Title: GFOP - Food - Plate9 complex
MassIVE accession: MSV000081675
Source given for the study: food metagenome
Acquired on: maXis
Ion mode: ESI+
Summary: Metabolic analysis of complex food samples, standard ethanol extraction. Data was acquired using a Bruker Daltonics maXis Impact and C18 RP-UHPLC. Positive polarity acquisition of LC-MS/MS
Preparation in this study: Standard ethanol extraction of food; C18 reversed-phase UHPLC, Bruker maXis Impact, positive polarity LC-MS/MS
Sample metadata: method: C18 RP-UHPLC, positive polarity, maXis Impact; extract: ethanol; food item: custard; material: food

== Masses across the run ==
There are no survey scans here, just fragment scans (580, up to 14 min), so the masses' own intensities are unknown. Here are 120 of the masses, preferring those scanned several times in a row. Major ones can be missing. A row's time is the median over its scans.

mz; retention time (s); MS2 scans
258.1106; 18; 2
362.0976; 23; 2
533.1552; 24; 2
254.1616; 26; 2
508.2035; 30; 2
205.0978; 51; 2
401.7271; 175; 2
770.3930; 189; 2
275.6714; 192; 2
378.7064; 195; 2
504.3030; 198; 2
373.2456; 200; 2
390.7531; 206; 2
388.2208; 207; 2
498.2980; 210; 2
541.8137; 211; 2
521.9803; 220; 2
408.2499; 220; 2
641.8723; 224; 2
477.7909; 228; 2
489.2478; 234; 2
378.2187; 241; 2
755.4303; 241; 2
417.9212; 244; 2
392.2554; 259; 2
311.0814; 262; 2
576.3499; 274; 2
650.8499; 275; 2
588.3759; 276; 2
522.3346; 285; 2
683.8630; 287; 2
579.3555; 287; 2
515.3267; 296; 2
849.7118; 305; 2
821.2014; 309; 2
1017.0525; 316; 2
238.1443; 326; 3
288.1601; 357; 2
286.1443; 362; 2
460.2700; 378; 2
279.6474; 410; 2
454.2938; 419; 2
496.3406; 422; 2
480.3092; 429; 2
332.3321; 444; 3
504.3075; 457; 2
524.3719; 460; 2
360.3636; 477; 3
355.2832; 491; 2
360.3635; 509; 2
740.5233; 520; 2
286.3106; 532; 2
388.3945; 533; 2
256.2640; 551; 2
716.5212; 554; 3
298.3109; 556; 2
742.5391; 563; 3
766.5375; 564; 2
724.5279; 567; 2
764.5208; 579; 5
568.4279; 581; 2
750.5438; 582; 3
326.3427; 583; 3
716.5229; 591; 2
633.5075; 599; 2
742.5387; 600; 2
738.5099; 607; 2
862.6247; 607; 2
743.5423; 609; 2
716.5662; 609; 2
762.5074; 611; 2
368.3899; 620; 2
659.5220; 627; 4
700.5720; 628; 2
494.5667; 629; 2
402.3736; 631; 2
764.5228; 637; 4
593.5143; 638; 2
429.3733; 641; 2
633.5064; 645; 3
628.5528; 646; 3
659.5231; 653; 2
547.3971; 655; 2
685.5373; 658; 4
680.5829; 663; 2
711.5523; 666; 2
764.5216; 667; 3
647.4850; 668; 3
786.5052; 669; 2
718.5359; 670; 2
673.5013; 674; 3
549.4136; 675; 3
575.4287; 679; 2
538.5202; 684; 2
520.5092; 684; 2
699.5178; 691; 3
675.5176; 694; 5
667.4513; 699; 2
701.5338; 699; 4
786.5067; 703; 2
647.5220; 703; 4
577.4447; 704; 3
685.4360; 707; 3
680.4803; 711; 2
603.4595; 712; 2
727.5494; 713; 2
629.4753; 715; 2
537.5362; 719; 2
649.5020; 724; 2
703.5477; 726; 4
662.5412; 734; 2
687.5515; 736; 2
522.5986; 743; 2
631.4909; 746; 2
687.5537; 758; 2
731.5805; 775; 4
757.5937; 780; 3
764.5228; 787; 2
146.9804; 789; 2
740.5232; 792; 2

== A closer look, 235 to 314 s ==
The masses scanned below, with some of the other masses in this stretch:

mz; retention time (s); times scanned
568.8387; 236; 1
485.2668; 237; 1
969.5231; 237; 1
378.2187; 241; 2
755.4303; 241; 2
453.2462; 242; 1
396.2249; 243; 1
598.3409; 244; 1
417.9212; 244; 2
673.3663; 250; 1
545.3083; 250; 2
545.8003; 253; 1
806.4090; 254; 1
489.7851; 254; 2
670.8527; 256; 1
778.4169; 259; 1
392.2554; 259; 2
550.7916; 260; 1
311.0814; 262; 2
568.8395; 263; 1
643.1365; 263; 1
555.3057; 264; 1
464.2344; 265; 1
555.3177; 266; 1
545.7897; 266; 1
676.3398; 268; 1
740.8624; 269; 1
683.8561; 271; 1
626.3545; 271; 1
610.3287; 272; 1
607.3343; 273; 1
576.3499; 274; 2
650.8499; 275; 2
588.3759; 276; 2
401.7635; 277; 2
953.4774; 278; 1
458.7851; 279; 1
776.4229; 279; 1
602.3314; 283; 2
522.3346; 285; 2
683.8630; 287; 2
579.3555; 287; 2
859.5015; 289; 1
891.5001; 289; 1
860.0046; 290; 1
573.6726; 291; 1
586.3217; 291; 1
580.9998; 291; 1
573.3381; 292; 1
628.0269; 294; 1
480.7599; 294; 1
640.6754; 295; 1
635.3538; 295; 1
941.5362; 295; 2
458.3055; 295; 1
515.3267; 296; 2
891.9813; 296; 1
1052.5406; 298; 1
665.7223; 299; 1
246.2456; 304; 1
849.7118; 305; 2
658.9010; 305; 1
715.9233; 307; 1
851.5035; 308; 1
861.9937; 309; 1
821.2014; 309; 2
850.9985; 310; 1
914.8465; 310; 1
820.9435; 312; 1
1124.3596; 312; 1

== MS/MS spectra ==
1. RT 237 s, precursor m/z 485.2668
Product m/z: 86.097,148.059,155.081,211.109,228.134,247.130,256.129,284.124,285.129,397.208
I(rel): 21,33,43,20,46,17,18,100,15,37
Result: No annotation.

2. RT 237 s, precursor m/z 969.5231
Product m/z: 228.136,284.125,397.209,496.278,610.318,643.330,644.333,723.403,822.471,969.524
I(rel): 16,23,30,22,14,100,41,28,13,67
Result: [M+H]+ of C43H72N10O15; a weak lead is CCC(C)C(NC(=O)C(CCC(=O)O)NC(=O)CNC(=O)C1CCCN1C(=O)C(NC(=O)C(CC(N)=O)NC(=O)C(N)CC(C)C)C(C)C)C(=O)NC(C(=O)NC(CCC(=O)O)C(=O)O)C(C)C or something close to it. (p = 0.51).
Peaks:
284.125 C12H18N3O5+
969.524 C43H73N10O15+ precursor

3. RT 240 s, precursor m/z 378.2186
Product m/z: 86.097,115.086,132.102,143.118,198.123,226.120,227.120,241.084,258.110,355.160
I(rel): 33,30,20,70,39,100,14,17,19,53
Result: Fragments with one fitting formula: 143.118 C7H15N2O+, 132.102 C6H14NO2+, 86.097 C5H12N+. Often a marker: 86.097 (leucine or isoleucine immonium); isomers are possible.

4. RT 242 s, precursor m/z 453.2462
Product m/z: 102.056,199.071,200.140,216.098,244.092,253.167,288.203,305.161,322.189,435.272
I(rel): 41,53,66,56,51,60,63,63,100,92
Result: Fragments with one fitting formula: 102.056 C4H8NO2+.

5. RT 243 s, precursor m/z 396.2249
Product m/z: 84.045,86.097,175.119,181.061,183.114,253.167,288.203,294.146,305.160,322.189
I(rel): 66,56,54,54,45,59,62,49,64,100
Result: Precursor loses C3H9NO2 to 305.160. Fragments with one fitting formula: 86.097 C5H12N+, 84.045 C4H6NO+. Often a marker: 86.097 (leucine or isoleucine immonium), 84.045 (glutamate or glutamine fragment); isomers are possible.

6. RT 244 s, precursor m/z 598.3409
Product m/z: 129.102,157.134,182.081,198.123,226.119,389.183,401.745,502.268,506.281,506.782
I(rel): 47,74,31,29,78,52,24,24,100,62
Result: Fragments with one fitting formula: 157.134 C8H17N2O+, 129.102 C6H13N2O+.

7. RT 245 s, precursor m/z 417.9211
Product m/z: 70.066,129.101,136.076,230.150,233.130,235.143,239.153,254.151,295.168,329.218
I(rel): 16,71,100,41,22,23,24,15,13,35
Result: Fragments with one fitting formula: 136.076 C8H10NO+. Often a marker: 136.076 (tyrosine immonium); isomers are possible.

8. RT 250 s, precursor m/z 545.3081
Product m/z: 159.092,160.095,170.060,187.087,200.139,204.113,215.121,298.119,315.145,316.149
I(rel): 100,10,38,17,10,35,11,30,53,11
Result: Ion C27H41N6O6+, likely [M+H]+ of C27H40N6O6; structure open. (p = 0.89).
Peaks:
159.092 C10H11N2+
170.060 C11H8NO+
187.087 C11H11N2O+
200.139 C9H18N3O2+
204.113 C11H14N3O+
298.119 C16H16N3O3+
Chance of each structure for C27H40N6O6 [M+H]+:
CC(C)CC(NC(=O)C(NC(=O)C(CCC(N)=O)NC(=O)C(N)Cc1c[nH]c2ccccc12)C(C)C)C(=O)O (in silico), p=0.12
CCC(C)C(NC(=O)C(NC(=O)C(CCC(N)=O)NC(=O)C(N)Cc1c[nH]c2ccccc12)C(C)C)C(=O)O (in silico), p=0.07
not listed, p=0.81

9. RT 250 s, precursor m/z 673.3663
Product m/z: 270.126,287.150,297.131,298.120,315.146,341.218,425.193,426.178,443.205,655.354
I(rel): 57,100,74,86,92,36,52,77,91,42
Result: Ion C32H49N8O8+, likely [M+H]+ of C32H48N8O8; structure open. (p = 0.90). Class: Polypeptides.
Peaks:
270.126 C17H18O3+•
298.120 C16H16N3O3+
426.178 C21H24N5O5+
443.205 C21H27N6O5+
Chance of each structure for C32H48N8O8 [M+H]+:
CC(C)CC(NC(=O)C(NC(=O)C(CCC(N)=O)NC(=O)C(Cc1c[nH]c2ccccc12)NC(=O)C(N)CCC(N)=O)C(C)C)C(=O)O (in silico), p=0.12
not listed, p=0.88

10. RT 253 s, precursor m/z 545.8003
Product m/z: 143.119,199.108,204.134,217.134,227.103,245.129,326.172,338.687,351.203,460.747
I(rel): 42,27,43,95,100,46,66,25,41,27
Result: Unassigned.

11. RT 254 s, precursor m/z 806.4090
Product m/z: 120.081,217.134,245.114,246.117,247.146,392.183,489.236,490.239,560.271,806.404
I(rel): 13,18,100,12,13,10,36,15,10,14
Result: [M+H]+ of C41H55N7O10; a weak lead is CC(NC(=O)C(NC(=O)C(N)Cc1ccccc1)C(C)C)C(=O)N1CCCC1C(=O)NC(Cc1ccccc1)C(=O)N1CCCC1C(=O)NC(CCC(=O)O)C(=O)O or something close to it. (p = 0.59). Class: Carboxylic acids and derivatives.
Peaks:
120.081 C8H10N+
217.134 C13H17N2O+
245.114 C10H17N2O5+
247.146 C14H19N2O2+
489.236 C24H33N4O7+
560.271 C22H38N7O10+
806.404 C41H56N7O10+ precursor

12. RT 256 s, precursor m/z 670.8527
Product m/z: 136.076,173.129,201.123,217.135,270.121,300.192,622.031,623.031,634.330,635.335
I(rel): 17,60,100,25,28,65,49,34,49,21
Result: Fragments with one fitting formula: 173.129 C8H17N2O2+, 136.076 C8H10NO+. Often a marker: 136.076 (tyrosine immonium); isomers are possible.

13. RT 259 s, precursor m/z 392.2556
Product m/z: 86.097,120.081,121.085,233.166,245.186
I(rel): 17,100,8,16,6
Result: [M+H]+ of C21H33N3O4; a weak lead is Phe-Leu-Ile, CCC(C)C(NC(=O)C(CC(C)C)NC(=O)C(N)Cc1ccccc1)C(=O)O or something close to it. (p = 0.53).
Peaks:
86.097 C5H12N+
120.081 C8H10N+
233.166 C14H21N2O+
245.186 C12H25N2O3+

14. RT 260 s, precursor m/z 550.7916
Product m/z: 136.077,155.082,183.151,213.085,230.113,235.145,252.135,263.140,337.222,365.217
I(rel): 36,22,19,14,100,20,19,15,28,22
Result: Fragments with one fitting formula: 155.082 C7H11N2O2+, 136.077 C8H10NO+. Often a marker: 136.077 (tyrosine immonium); isomers are possible.

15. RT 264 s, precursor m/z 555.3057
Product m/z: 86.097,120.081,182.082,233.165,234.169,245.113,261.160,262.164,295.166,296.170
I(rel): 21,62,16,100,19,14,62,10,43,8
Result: Fragments with one fitting formula: 120.081 C8H10N+, 86.097 C5H12N+. Often a marker: 120.081 (phenylalanine immonium), 86.097 (leucine or isoleucine immonium); isomers are possible.

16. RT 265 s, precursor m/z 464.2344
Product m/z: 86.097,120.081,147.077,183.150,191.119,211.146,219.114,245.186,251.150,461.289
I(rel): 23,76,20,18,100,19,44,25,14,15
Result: Fragments with one fitting formula: 120.081 C8H10N+, 86.097 C5H12N+. Often a marker: 120.081 (phenylalanine immonium), 86.097 (leucine or isoleucine immonium); isomers are possible.

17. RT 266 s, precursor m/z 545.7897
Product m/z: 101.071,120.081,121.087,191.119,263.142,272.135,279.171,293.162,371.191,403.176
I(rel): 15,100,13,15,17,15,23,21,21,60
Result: Fragments with one fitting formula: 120.081 C8H10N+, 101.071 C4H9N2O+. Often a marker: 120.081 (phenylalanine immonium); isomers are possible.

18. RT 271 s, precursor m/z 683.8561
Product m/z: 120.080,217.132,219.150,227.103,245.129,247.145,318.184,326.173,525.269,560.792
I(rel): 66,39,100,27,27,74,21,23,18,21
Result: Not annotated.

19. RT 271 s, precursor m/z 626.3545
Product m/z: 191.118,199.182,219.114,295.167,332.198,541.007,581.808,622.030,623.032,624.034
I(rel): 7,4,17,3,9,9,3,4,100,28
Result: Ion C33H48N5O7+, likely [M+H]+ of C33H47N5O7; structure open. Much of the strong signal is not assigned to this ion.

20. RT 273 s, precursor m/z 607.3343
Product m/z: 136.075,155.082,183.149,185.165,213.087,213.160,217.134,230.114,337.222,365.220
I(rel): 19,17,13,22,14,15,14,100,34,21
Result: Tentative formulas, best first: C30H47N4O9+ 0.10. Fragments with one fitting formula: 155.082 C7H11N2O2+.

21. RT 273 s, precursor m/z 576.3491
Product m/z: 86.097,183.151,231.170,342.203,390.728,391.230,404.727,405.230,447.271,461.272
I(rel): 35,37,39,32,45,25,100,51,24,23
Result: Fragments with one fitting formula: 86.097 C5H12N+. Often a marker: 86.097 (leucine or isoleucine immonium); isomers are possible.

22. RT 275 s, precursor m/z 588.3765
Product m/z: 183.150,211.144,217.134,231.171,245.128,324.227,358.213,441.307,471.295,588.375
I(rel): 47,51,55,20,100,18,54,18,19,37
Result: Ion C31H50N5O6+, likely [M+H]+ of C31H49N5O6; structure open. (p = 1.00).
Peaks:
183.150 C10H19N2O+
211.144 C11H19N2O2+
217.134 C13H17N2O+
231.171 C11H23N2O3+
245.128 C14H17N2O2+
358.213 C20H28N3O3+
441.307 C22H41N4O5+
588.375 C31H50N5O6+ precursor
Chance of each structure for C31H49N5O6 [M+H]+:
CCC(C)C(NC(=O)C(NC(=O)C1CCCN1C(=O)C(N)Cc1ccccc1)C(C)CC)C(=O)NC(C(=O)O)C(C)C, p=0.15
CCC(C)C(NC(=O)C1CCCN1C(=O)C(N)Cc1ccccc1)C(=O)NC(CC(C)C)C(=O)NC(C(=O)O)C(C)C, p=0.04
not listed, p=0.81

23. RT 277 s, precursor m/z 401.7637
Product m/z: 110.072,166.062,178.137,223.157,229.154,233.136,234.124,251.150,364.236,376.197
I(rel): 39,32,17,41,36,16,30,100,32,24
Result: Fragments with one fitting formula: 110.072 C5H8N3+. Often a marker: 110.072 (histidine immonium); isomers are possible.

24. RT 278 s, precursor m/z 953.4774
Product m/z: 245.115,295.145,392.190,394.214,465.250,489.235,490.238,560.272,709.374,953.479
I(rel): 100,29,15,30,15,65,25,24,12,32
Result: Best ion formula, uncertain: C50H65N8O11+. (p = 0.66).
Peaks:
245.115 C11H13N6O+
295.145 C18H19N2O2+
394.214 C23H28N3O3+
560.272 C27H38N5O8+
953.479 C50H65N8O11+ precursor
Chance of each structure for C50H64N8O11 [M+H]+:
CC(NC(=O)C(NC(=O)C(Cc1ccccc1)NC(=O)C(N)Cc1ccccc1)C(C)C)C(=O)N1CCCC1C(=O)NC(Cc1ccccc1)C(=O)N1CCCC1C(=O)NC(CCC(=O)O)C(=O)O (in silico), p=0.12
not listed, p=0.88

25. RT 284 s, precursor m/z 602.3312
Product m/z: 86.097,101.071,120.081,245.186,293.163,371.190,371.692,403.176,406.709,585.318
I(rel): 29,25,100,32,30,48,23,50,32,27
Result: Fragments with one fitting formula: 120.081 C8H10N+, 101.071 C4H9N2O+, 86.097 C5H12N+. Often a marker: 120.081 (phenylalanine immonium), 86.097 (leucine or isoleucine immonium); isomers are possible.

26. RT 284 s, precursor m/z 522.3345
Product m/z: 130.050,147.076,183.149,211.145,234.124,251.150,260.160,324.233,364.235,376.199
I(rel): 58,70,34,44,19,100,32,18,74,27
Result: Fragments with one fitting formula: 147.076 C5H11N2O3+, 130.050 C5H8NO3+.

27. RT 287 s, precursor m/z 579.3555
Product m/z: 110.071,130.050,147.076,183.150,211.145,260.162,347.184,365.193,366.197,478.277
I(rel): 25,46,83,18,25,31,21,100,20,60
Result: Fragments with one fitting formula: 147.076 C5H11N2O3+, 130.050 C5H8NO3+, 110.071 C5H8N3+. Often a marker: 110.071 (histidine immonium); isomers are possible.

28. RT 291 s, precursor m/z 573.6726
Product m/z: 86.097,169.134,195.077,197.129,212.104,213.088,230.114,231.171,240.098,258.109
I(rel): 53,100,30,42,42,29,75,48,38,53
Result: Fragments with one fitting formula: 169.134 C9H17N2O+, 86.097 C5H12N+. Often a marker: 86.097 (leucine or isoleucine immonium); isomers are possible.

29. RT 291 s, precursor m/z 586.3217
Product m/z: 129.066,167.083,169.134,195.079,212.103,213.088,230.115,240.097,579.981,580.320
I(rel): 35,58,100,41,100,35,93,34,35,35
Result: Fragments with one fitting formula: 169.134 C9H17N2O+, 129.066 C5H9N2O2+.

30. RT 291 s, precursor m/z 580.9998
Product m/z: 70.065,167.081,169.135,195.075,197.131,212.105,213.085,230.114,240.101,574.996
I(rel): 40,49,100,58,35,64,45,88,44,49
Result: Fragments with one fitting formula: 70.065 C4H8N+. Often a marker: 70.065 (proline immonium); isomers are possible.

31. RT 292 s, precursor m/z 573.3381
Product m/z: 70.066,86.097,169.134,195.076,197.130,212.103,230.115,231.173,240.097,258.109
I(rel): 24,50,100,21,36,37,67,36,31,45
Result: Fragments with one fitting formula: 169.134 C9H17N2O+.

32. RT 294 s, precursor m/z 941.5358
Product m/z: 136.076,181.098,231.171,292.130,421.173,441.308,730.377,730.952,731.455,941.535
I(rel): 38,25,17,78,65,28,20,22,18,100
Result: Fragments with one fitting formula: 136.076 C8H10NO+. Often a marker: 136.076 (tyrosine immonium); isomers are possible.

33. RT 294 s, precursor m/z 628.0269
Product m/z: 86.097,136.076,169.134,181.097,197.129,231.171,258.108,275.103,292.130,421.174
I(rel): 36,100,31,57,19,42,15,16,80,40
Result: Fragments with one fitting formula: 169.134 C9H17N2O+, 136.076 C8H10NO+, 86.097 C5H12N+. Often a marker: 136.076 (tyrosine immonium), 86.097 (leucine or isoleucine immonium); isomers are possible.

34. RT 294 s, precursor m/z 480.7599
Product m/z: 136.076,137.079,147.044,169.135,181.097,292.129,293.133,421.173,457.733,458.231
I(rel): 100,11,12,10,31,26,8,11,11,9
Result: Fragments with one fitting formula: 136.076 C8H10NO+. Often a marker: 136.076 (tyrosine immonium); isomers are possible.

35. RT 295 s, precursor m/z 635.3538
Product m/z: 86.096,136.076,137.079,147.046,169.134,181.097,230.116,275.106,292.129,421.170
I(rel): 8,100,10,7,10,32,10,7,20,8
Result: Fragments with one fitting formula: 169.134 C9H17N2O+, 136.076 C8H10NO+. Often a marker: 136.076 (tyrosine immonium); isomers are possible.

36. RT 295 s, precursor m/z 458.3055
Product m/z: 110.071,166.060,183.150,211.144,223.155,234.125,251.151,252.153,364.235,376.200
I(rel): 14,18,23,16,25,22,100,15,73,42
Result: Fragments with one fitting formula: 110.071 C5H8N3+.

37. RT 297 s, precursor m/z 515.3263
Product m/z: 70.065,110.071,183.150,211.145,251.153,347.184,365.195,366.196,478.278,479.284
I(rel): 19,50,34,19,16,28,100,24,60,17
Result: Fragments with one fitting formula: 110.071 C5H8N3+, 70.065 C4H8N+. Often a marker: 110.071 (histidine immonium), 70.065 (proline immonium); isomers are possible.

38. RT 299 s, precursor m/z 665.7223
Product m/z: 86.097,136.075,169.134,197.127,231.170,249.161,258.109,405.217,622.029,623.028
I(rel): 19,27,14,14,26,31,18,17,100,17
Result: Fragments with one fitting formula: 169.134 C9H17N2O+, 86.097 C5H12N+. Often a marker: 86.097 (leucine or isoleucine immonium); isomers are possible.

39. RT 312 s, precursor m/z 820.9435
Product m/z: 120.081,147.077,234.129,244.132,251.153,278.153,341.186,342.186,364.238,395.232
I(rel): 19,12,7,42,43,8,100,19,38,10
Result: Fragments with one fitting formula: 147.077 C5H11N2O3+, 120.081 C8H10N+. Often a marker: 120.081 (phenylalanine immonium); isomers are possible.

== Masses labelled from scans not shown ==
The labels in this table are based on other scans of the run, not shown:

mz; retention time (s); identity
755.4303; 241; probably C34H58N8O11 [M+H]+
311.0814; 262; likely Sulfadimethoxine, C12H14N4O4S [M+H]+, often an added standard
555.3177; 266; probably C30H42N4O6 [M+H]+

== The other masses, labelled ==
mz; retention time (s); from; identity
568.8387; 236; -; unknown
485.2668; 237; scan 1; unknown
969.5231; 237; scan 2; tentatively CCC(C)C(NC(=O)C(CCC(=O)O)NC(=O)CNC(=O)C1CCCN1C(=O)C(NC(=O)C(CC(N)=O)NC(=O)C(N)CC(C)C)C(C)C)C(=O)NC(C(=O)NC(CCC(=O)O)C(=O)O)C(C)C or an isomer, C43H72N10O15 [M+H]+
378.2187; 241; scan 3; unknown
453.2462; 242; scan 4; unknown
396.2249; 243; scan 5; unknown
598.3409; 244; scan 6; unknown
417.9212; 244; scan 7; unknown
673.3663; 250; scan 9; probably C32H48N8O8 [M+H]+
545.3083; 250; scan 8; probably C27H40N6O6 [M+H]+
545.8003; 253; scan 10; unknown
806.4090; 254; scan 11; tentatively CC(NC(=O)C(NC(=O)C(N)Cc1ccccc1)C(C)C)C(=O)N1CCCC1C(=O)NC(Cc1ccccc1)C(=O)N1CCCC1C(=O)NC(CCC(=O)O)C(=O)O or an isomer, C41H55N7O10 [M+H]+
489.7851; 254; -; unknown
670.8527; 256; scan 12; unknown
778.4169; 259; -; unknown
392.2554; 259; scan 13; tentatively Phe-Leu-Ile or an isomer, C21H33N3O4 [M+H]+
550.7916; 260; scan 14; unknown
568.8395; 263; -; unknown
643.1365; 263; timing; probably [2M+Na]+ of the molecule that gives 311.0814 (likely Sulfadimethoxine), often an added standard
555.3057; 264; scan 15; unknown
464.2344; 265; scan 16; unknown
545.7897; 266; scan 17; unknown
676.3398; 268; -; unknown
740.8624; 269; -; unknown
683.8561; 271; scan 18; unknown
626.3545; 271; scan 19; probably C33H47N5O7 [M+H]+ (the spectrum may be mixed)
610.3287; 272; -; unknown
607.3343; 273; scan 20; unknown
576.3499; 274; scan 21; unknown
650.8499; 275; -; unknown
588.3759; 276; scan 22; probably C31H49N5O6 [M+H]+
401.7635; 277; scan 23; unknown
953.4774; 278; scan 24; tentatively C50H65N8O11+
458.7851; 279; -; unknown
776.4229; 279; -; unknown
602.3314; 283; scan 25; unknown
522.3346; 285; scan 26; unknown
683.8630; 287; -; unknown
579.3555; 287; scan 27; unknown
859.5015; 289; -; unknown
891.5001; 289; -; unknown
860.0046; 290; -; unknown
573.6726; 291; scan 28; unknown
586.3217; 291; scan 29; unknown
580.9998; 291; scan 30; unknown
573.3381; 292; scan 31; unknown
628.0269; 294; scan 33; unknown
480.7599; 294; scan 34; unknown
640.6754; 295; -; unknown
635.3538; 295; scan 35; unknown
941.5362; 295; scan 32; unknown
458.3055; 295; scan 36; unknown
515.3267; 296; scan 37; unknown
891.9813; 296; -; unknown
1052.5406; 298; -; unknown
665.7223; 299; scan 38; unknown
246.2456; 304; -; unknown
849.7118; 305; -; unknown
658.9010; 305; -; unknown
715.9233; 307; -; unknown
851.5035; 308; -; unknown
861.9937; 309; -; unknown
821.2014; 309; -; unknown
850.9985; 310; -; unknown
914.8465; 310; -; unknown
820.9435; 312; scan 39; unknown
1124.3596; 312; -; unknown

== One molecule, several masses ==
- At 262 s, 2 masses probably come from one molecule, likely Sulfadimethoxine (C12H14N4O4S), often an added standard: 311.0814 [M+H]+ and 643.1365 [2M+Na]+.